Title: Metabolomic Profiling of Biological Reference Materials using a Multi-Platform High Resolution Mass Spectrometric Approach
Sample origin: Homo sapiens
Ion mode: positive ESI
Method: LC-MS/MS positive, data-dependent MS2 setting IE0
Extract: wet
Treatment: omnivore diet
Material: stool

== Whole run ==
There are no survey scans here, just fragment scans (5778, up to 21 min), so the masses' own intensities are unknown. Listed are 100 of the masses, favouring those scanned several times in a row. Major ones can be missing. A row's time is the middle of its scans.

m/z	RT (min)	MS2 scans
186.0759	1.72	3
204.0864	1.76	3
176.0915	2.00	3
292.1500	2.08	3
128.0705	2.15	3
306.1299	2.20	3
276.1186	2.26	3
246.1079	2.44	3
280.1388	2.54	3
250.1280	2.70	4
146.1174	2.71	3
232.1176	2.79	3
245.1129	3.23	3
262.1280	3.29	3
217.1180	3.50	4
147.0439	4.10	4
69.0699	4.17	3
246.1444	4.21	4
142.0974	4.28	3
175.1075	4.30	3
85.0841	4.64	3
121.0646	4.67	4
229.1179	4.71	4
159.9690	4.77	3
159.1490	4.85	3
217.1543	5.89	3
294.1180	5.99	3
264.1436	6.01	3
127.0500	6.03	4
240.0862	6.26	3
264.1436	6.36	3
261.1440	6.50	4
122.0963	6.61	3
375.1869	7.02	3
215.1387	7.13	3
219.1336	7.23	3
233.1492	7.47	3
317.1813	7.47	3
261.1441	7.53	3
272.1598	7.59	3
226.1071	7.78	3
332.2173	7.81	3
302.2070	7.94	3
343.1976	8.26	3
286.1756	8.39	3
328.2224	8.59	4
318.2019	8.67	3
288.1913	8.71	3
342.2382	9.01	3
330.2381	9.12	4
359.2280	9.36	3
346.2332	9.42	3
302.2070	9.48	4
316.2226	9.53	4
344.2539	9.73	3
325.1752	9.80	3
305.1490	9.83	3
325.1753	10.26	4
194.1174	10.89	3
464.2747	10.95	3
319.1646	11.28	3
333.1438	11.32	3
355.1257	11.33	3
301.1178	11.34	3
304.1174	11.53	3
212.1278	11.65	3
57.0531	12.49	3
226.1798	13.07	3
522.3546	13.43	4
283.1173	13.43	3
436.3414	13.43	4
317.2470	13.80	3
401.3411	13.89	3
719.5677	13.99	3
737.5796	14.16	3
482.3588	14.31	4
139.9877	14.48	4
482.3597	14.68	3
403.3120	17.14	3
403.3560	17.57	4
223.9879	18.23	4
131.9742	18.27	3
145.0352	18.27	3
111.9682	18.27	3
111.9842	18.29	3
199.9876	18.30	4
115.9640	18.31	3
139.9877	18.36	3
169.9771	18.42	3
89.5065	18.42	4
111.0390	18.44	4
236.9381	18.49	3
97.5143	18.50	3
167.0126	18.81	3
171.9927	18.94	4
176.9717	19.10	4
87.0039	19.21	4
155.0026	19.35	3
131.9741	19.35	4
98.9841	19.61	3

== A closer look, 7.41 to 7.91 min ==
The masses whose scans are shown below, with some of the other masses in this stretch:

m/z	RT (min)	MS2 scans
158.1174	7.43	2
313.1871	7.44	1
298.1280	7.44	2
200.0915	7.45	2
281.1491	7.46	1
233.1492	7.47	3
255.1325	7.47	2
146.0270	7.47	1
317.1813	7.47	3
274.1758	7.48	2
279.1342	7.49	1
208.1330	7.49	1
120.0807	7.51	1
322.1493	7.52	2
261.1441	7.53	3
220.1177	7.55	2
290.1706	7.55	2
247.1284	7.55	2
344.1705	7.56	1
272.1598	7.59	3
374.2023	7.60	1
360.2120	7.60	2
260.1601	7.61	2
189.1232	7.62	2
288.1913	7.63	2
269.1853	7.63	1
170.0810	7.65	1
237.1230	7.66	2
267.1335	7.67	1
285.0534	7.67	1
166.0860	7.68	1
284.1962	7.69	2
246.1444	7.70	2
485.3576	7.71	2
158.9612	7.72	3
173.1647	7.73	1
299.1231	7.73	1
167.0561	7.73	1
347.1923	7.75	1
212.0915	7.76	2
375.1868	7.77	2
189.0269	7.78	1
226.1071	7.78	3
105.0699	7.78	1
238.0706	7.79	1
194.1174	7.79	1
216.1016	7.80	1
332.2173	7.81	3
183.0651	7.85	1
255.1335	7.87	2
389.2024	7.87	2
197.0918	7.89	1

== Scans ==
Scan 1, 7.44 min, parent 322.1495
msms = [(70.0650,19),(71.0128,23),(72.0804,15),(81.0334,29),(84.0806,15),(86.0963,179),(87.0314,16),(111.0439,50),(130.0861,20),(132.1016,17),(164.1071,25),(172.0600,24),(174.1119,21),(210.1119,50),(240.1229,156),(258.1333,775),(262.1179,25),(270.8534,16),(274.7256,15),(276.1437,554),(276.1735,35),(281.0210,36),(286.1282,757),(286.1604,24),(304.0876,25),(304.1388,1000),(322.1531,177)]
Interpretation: Likely formula C13H23NO8 ([M+H]+, ion C13H24NO8+). Likely class: Carboxylic acids and derivatives.
Annotated peaks: 86.0963: C5H12N+; 111.0439: C6H7O2+; 210.1119: C11H16NO3+; 240.1229: C12H18NO4+; 258.1333: C12H20NO5+; 276.1437: C12H22NO6+; 286.1282: C13H20NO6+; 304.1388: C13H22NO7+; 322.1531: C13H24NO8+ precursor

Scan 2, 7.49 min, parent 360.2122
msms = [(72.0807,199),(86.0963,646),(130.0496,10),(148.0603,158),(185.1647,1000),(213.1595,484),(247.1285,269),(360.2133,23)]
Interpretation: Likely formula C16H29N3O6 ([M+H]+, ion C16H30N3O6+). Likely class: Polypeptides.
Annotated peaks: 72.0807: C4H10N+; 86.0963: C5H12N+; 148.0603: C5H10NO4+; 185.1647: C10H21N2O+; 213.1595: C11H21N2O2+; 247.1285: C10H19N2O5+; 360.2133: C16H30N3O6+ precursor
Possible structures for C16H29N3O6 [M+H]+ (probability): Leu-Val-Glu, CC(C)CC(N)C(=O)NC(C(=O)NC(CCC(=O)O)C(=O)O)C(C)C, p=0.18; Ile-Val-Glu, CCC(C)C(N)C(=O)NC(C(=O)NC(CCC(=O)O)C(=O)O)C(C)C, p=0.09; Val-Leu-Glu, CC(C)CC(NC(=O)C(N)C(C)C)C(=O)NC(CCC(=O)O)C(=O)O, p=0.04; other, p=0.69

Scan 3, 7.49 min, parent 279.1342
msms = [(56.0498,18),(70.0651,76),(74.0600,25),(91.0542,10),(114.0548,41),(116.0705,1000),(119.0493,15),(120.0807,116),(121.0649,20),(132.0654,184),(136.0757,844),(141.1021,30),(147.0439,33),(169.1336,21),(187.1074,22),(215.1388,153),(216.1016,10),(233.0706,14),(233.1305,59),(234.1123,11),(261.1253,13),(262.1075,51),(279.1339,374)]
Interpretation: Putatively tyrosyl-proline (C14H18N2O4, [M+H]+): C(N)(Cc1ccc(O)cc1)C(=O)N1CCCC1C(=O)O No standard was run, so an isomer is possible.
Annotated peaks: 70.0651: C4H8N+ pyrrolinium (proline/pyrrolidine immonium); 91.0542: C7H7+ benzyl/tropylium; 114.0548: C5H8NO2+ (piece *N1CCCC1C(=O)O); 116.0705: C5H10NO2+ (piece *N1CCCC1C(=O)O); 119.0493: C8H7O+; 120.0807: C8H10N+ phenylalanine immonium; 121.0649: C8H9O+; 132.0654: C5H10NO3+; 136.0757: C8H10NO+ tyrosine immonium; 147.0439: C9H7O2+; 216.1016: C13H14NO2+; 234.1123: C13H16NO3+; 262.1075: C14H16NO4+; 279.1339: C14H19N2O4+ precursor

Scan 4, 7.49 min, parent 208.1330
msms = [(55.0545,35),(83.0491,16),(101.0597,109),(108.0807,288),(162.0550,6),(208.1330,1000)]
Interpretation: Likely formula C12H18NO2 ([M]+, ion C12H18NO2+).
Annotated peaks: 55.0545: C4H7+; 83.0491: C5H7O+; 101.0597: C5H9O2+; 108.0807: C7H10N+; 208.1330: C12H18NO2+ precursor

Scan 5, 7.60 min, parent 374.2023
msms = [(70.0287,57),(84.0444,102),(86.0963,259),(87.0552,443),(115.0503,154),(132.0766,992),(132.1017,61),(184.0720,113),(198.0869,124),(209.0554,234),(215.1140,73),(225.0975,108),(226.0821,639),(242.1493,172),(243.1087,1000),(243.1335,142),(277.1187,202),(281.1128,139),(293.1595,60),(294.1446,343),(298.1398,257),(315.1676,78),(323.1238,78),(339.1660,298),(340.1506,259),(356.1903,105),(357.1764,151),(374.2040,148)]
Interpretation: Tentatively Asn-Gln-Ile, CCC(C)C(NC(=O)C(CCC(N)=O)NC(=O)C(N)CC(N)=O)C(=O)O or a related isomer (C15H27N5O6, [M+H]+). Likely class: Polypeptides.
Annotated peaks: 70.0287: C3H4NO+; 84.0444: C4H6NO+; 86.0963: C5H12N+; 87.0552: C3H7N2O+; 115.0503: C4H7N2O2+; 132.0766: C4H10N3O2+; 132.1017: C6H14NO2+; 198.0869: C8H12N3O3+; 215.1140: C8H15N4O3+; 225.0975: C9H13N4O3+; 226.0821: C9H12N3O4+; 242.1493: C11H20N3O3+; 243.1087: C9H15N4O4+; 243.1335: C11H19N2O4+; 277.1187: C14H17N2O4+; 281.1128: C13H17N2O5+; 293.1595: C14H21N4O3+; 294.1446: C14H20N3O4+; 298.1398: C13H20N3O5+; 339.1660: C15H23N4O5+; 357.1764: C15H25N4O6+; 374.2040: C15H28N5O6+ precursor
Possible structures for C15H27N5O6 [M+H]+ (probability): Asn-Gln-Ile, CCC(C)C(NC(=O)C(CCC(N)=O)NC(=O)C(N)CC(N)=O)C(=O)O, p=0.20; Asn-Gln-Leu, CC(C)CC(NC(=O)C(CCC(N)=O)NC(=O)C(N)CC(N)=O)C(=O)O, p=0.11; other, p=0.69

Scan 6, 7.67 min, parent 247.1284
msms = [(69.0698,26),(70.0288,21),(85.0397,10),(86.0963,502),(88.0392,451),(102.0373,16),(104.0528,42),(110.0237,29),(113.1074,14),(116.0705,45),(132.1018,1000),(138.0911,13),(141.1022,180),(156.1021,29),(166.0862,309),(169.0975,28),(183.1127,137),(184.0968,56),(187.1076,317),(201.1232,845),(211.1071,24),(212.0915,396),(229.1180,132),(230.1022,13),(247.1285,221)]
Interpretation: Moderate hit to aspartylleucine, CC(C)CC(NC(=O)C(N)CC(=O)O)C(=O)O; C10H18N2O5 as [M+H]+. The formula is firmer than the structure. Compound class: Carboxylic acids and derivatives.
Annotated peaks: 69.0698: C5H9+; 70.0288: C3H4NO+; 85.0397: C3H5N2O+; 86.0963: C5H12N+; 88.0392: C3H6NO2+; 110.0237: C5H4NO2+; 113.1074: C6H13N2+; 116.0705: C5H10NO2+; 132.1018: C6H14NO2+; 141.1022: C7H13N2O+; 156.1021: C8H14NO2+; 166.0862: C9H12NO2+; 169.0975: C8H13N2O2+; 183.1127: C9H15N2O2+; 184.0968: C9H14NO3+; 187.1076: C8H15N2O3+; 201.1232: C9H17N2O3+; 212.0915: C10H14NO4+; 229.1180: C10H17N2O4+; 247.1285: C10H19N2O5+ precursor

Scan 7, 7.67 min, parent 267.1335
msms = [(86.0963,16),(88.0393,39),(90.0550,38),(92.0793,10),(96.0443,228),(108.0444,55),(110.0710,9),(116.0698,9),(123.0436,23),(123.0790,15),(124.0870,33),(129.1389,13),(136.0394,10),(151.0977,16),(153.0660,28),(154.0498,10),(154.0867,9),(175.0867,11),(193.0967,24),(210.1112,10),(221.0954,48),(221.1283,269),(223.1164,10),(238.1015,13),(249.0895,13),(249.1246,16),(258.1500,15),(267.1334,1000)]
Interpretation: Composition C13H19N2O4+; not identified further. Likely class: Carboxylic acids and derivatives.
Annotated peaks: 86.0963: C5H12N+; 88.0393: C3H6NO2+; 90.0550: C3H8NO2+; 96.0443: C5H6NO+; 108.0444: C6H6NO+; 123.0436: C7H7O2+; 153.0660: C7H9N2O2+; 175.0867: C10H11N2O+; 193.0967: C10H13N2O2+; 221.1283: C12H17N2O2+; 267.1334: C13H19N2O4+ precursor

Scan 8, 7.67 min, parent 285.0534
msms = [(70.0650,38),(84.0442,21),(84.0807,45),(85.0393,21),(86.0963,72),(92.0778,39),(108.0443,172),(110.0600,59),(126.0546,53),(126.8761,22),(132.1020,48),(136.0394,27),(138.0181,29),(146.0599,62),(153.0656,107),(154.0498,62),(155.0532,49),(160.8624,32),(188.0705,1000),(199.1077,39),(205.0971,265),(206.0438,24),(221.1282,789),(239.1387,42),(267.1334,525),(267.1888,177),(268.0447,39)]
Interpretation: Tentative composition C11H13N2O5S+. This spectrum alone may not be enough to confirm it.
Annotated peaks: 84.0807: C5H10N+; 108.0443: C6H6NO+; 110.0600: C6H8NO+; 126.0546: C6H8NO2+; 146.0599: C9H8NO+; 153.0656: C7H9N2O2+; 154.0498: C7H8NO3+; 155.0532: C8H11OS+; 188.0705: C11H10NO2+; 205.0971: C11H13N2O2+
Possible structures for C11H12N2O5S [M+H]+ (probability): 3-(1H-indol-3-yl)-2-(sulfoamino)propanoic acid, O=C(O)C(Cc1c[nH]c2ccccc12)NS(=O)(=O)O, p=0.45; other, p=0.55

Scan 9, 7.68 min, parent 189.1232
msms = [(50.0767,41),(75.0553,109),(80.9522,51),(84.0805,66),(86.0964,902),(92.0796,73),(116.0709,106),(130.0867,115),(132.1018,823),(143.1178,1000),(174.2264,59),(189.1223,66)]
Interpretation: Composition C8H17N2O3+; not identified further. Likely class: Carboxylic acids and derivatives.
Annotated peaks: 75.0553: C2H7N2O+; 84.0805: C5H10N+; 86.0964: C5H12N+; 116.0709: C5H10NO2+; 130.0867: C6H12NO2+; 132.1018: C6H14NO2+; 143.1178: C7H15N2O+; 189.1223: C8H17N2O3+ precursor

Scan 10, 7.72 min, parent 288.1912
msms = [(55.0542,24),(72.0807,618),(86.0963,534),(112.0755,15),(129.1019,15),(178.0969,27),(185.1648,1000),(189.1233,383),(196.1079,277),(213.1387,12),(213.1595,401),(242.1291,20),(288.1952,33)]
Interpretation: Tentatively Ile-Val-Gly, CCC(C)C(N)C(=O)NC(C(=O)NCC(=O)O)C(C)C or a related isomer (C13H25N3O4, [M+H]+). Likely class: Polypeptides.
Annotated peaks: 72.0807: C4H10N+; 86.0963: C5H12N+; 185.1648: C10H21N2O+; 189.1233: C8H17N2O3+; 213.1595: C11H21N2O2+
Possible structures for C13H25N3O4 [M+H]+ (probability): Ile-Val-Gly, CCC(C)C(N)C(=O)NC(C(=O)NCC(=O)O)C(C)C, p=0.43; Val-Ile-Gly, CCC(C)C(NC(=O)C(N)C(C)C)C(=O)NCC(=O)O, p=0.04; other, p=0.53

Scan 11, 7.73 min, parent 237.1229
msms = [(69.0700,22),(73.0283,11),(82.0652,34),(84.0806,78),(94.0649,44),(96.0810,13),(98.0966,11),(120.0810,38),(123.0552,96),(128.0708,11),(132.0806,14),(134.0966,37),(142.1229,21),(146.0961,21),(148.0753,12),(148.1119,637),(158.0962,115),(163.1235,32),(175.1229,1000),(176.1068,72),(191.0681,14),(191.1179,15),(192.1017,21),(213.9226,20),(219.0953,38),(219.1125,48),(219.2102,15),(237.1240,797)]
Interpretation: Composition C12H17N2O3+; not identified further.
Annotated peaks: 84.0806: C5H10N+; 94.0649: C6H8N+; 123.0552: C6H7N2O+; 148.1119: C10H14N+; 158.0962: C11H12N+; 175.1229: C11H15N2+; 176.1068: C11H14NO+; 219.1125: C12H15N2O2+; 237.1240: C12H17N2O3+ precursor

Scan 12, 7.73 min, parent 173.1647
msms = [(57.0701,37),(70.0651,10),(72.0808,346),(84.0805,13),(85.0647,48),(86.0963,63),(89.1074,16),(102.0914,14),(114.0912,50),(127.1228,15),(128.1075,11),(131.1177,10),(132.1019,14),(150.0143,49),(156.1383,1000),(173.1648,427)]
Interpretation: Likely formula C9H20N2O ([M+H]+, ion C9H21N2O+).
Annotated peaks: 72.0808: C4H10N+; 85.0647: C5H9O+; 86.0963: C5H12N+; 114.0912: C6H12NO+; 156.1383: C9H18NO+; 173.1648: C9H21N2O+ precursor

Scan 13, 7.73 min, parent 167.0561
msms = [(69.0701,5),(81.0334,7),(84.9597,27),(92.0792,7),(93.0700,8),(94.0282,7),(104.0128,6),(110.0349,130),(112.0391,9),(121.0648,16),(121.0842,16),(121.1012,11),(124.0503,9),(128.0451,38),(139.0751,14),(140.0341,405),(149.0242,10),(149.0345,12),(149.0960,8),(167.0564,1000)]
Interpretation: Composition C6H7N4O2+; not identified further.

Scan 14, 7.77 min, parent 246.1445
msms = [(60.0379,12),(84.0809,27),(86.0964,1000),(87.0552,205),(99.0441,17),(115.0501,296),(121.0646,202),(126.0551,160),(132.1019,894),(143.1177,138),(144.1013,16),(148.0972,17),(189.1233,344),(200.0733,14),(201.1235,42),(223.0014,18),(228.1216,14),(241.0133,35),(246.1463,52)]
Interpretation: Tentatively Gly-Gly-Leu, CC(C)CC(NC(=O)CNC(=O)CN)C(=O)O or a related isomer (C10H19N3O4, [M+H]+). Likely class: Carboxylic acids and derivatives.
Annotated peaks: 86.0964: C5H12N+; 87.0552: C3H7N2O+; 115.0501: C4H7N2O2+; 121.0646: C8H9O+; 126.0551: C6H8NO2+; 132.1019: C6H14NO2+; 143.1177: C7H15N2O+; 189.1233: C8H17N2O3+; 201.1235: C9H17N2O3+; 246.1463: C10H20N3O4+ precursor

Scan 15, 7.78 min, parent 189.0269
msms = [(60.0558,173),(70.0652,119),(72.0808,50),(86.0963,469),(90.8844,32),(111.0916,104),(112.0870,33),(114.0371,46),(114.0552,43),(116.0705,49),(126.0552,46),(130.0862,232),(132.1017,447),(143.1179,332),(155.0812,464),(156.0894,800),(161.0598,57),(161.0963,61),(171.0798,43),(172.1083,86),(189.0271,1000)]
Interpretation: Composition C7H6N2NaO3+; not identified further. Another ion of the same compound would help confirm this. Much of the strong signal is not assigned to this ion.

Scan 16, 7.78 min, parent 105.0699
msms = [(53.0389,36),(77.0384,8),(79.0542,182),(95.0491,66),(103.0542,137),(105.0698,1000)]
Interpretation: Composition C8H9+; not identified further.
Annotated peaks: 53.0389: C4H5+; 77.0384: C6H5+; 79.0542: C6H7+; 105.0698: C8H9+ precursor

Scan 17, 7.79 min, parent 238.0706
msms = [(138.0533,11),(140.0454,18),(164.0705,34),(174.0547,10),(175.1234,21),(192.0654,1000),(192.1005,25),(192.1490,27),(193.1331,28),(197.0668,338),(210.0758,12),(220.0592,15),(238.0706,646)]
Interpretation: Likely formula C11H11NO5 ([M+H]+, ion C11H12NO5+).
Annotated peaks: 192.0654: C10H10NO3+; 238.0706: C11H12NO5+ precursor

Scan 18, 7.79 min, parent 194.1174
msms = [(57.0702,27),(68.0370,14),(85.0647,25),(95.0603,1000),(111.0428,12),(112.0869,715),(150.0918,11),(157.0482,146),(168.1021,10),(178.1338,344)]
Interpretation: Composition C11H16NO2+; not identified further. A better scan would help confirm this. Much of the strong signal is not assigned to this ion.

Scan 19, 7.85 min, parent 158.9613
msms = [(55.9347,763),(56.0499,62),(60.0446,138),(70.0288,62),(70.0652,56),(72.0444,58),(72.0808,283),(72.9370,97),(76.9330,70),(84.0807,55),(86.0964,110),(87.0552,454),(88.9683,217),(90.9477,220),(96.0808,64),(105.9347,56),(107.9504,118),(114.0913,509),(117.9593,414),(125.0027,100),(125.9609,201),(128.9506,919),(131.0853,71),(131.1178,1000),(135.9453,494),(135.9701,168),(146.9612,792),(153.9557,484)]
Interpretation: Likely salt cluster ion.

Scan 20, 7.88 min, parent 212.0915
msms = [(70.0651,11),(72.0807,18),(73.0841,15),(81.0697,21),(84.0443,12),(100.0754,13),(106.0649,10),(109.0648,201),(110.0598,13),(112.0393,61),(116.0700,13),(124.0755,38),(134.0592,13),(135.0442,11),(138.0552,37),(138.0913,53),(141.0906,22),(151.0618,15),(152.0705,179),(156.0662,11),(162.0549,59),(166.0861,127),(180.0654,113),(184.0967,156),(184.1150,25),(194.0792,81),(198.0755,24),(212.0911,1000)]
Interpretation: Composition C10H14NO4+; not identified further.
Annotated peaks: 70.0651: C4H8N+; 72.0807: C4H10N+; 81.0697: C6H9+; 84.0443: C4H6NO+; 100.0754: C5H10NO+; 106.0649: C7H8N+; 109.0648: C7H9O+; 110.0598: C6H8NO+; 112.0393: C5H6NO2+; 116.0700: C5H10NO2+; 124.0755: C7H10NO+; 134.0592: C8H8NO+; 135.0442: C8H7O2+; 138.0552: C7H8NO2+; 138.0913: C8H12NO+; 141.0906: C8H13O2+; 152.0705: C8H10NO2+; 156.0662: C7H10NO3+; 162.0549: C9H8NO2+; 166.0861: C9H12NO2+; 180.0654: C9H10NO3+; 184.0967: C9H14NO3+; 198.0755: C9H12NO4+; 212.0911: C10H14NO4+ precursor

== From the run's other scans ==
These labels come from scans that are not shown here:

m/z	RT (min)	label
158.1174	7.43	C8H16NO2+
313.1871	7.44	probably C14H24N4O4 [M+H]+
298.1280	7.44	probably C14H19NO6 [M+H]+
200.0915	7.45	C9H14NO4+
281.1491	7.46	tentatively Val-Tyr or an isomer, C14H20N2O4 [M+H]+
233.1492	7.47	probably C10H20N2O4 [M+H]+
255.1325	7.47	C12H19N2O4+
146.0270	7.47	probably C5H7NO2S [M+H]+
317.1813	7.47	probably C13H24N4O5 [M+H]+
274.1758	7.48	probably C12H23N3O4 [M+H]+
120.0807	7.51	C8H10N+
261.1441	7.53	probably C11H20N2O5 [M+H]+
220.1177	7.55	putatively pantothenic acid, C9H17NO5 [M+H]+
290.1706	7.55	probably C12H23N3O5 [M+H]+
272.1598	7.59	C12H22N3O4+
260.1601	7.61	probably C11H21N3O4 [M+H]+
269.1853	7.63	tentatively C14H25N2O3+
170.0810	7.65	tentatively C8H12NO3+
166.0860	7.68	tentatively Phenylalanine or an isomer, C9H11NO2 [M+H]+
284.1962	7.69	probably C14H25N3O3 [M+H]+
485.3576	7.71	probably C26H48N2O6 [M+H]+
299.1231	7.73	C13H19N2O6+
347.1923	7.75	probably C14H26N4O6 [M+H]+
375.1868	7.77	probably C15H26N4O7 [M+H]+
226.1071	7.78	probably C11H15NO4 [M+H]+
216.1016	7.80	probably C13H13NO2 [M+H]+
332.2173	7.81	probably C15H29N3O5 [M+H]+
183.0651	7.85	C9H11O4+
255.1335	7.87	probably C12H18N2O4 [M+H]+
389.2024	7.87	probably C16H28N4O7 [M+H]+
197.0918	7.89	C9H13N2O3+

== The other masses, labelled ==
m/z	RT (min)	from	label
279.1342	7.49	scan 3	putatively tyrosyl-proline, C14H18N2O4 [M+H]+
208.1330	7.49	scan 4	probably C12H18NO2 [M]+
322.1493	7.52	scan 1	probably C13H23NO8 [M+H]+
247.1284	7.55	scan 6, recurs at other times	tentatively aspartylleucine or an isomer, C10H18N2O5 [M+H]+ (perhaps background, or a peak's tail)
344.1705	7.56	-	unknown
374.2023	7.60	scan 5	tentatively Asn-Gln-Ile or an isomer, C15H27N5O6 [M+H]+
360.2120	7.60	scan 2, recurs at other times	probably C16H29N3O6 [M+H]+ (perhaps background, or a peak's tail)
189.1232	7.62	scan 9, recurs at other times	C8H17N2O3+ (perhaps background, or a peak's tail)
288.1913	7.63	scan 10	tentatively Ile-Val-Gly or an isomer, C13H25N3O4 [M+H]+
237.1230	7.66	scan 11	C12H17N2O3+
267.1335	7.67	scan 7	C13H19N2O4+
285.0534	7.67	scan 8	tentatively C11H13N2O5S+
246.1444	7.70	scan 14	tentatively Gly-Gly-Leu or an isomer, C10H19N3O4 [M+H]+
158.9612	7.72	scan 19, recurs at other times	probably a salt cluster ion (perhaps background, or a peak's tail)
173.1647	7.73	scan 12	probably C9H20N2O [M+H]+
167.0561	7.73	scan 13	probably C6H7N4O2+
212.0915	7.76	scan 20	C10H14NO4+
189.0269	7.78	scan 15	probably C7H6N2NaO3+ (the spectrum may be mixed)
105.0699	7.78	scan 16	C8H9+
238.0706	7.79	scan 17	probably C11H11NO5 [M+H]+
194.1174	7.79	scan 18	probably C11H16NO2+ (the spectrum may be mixed)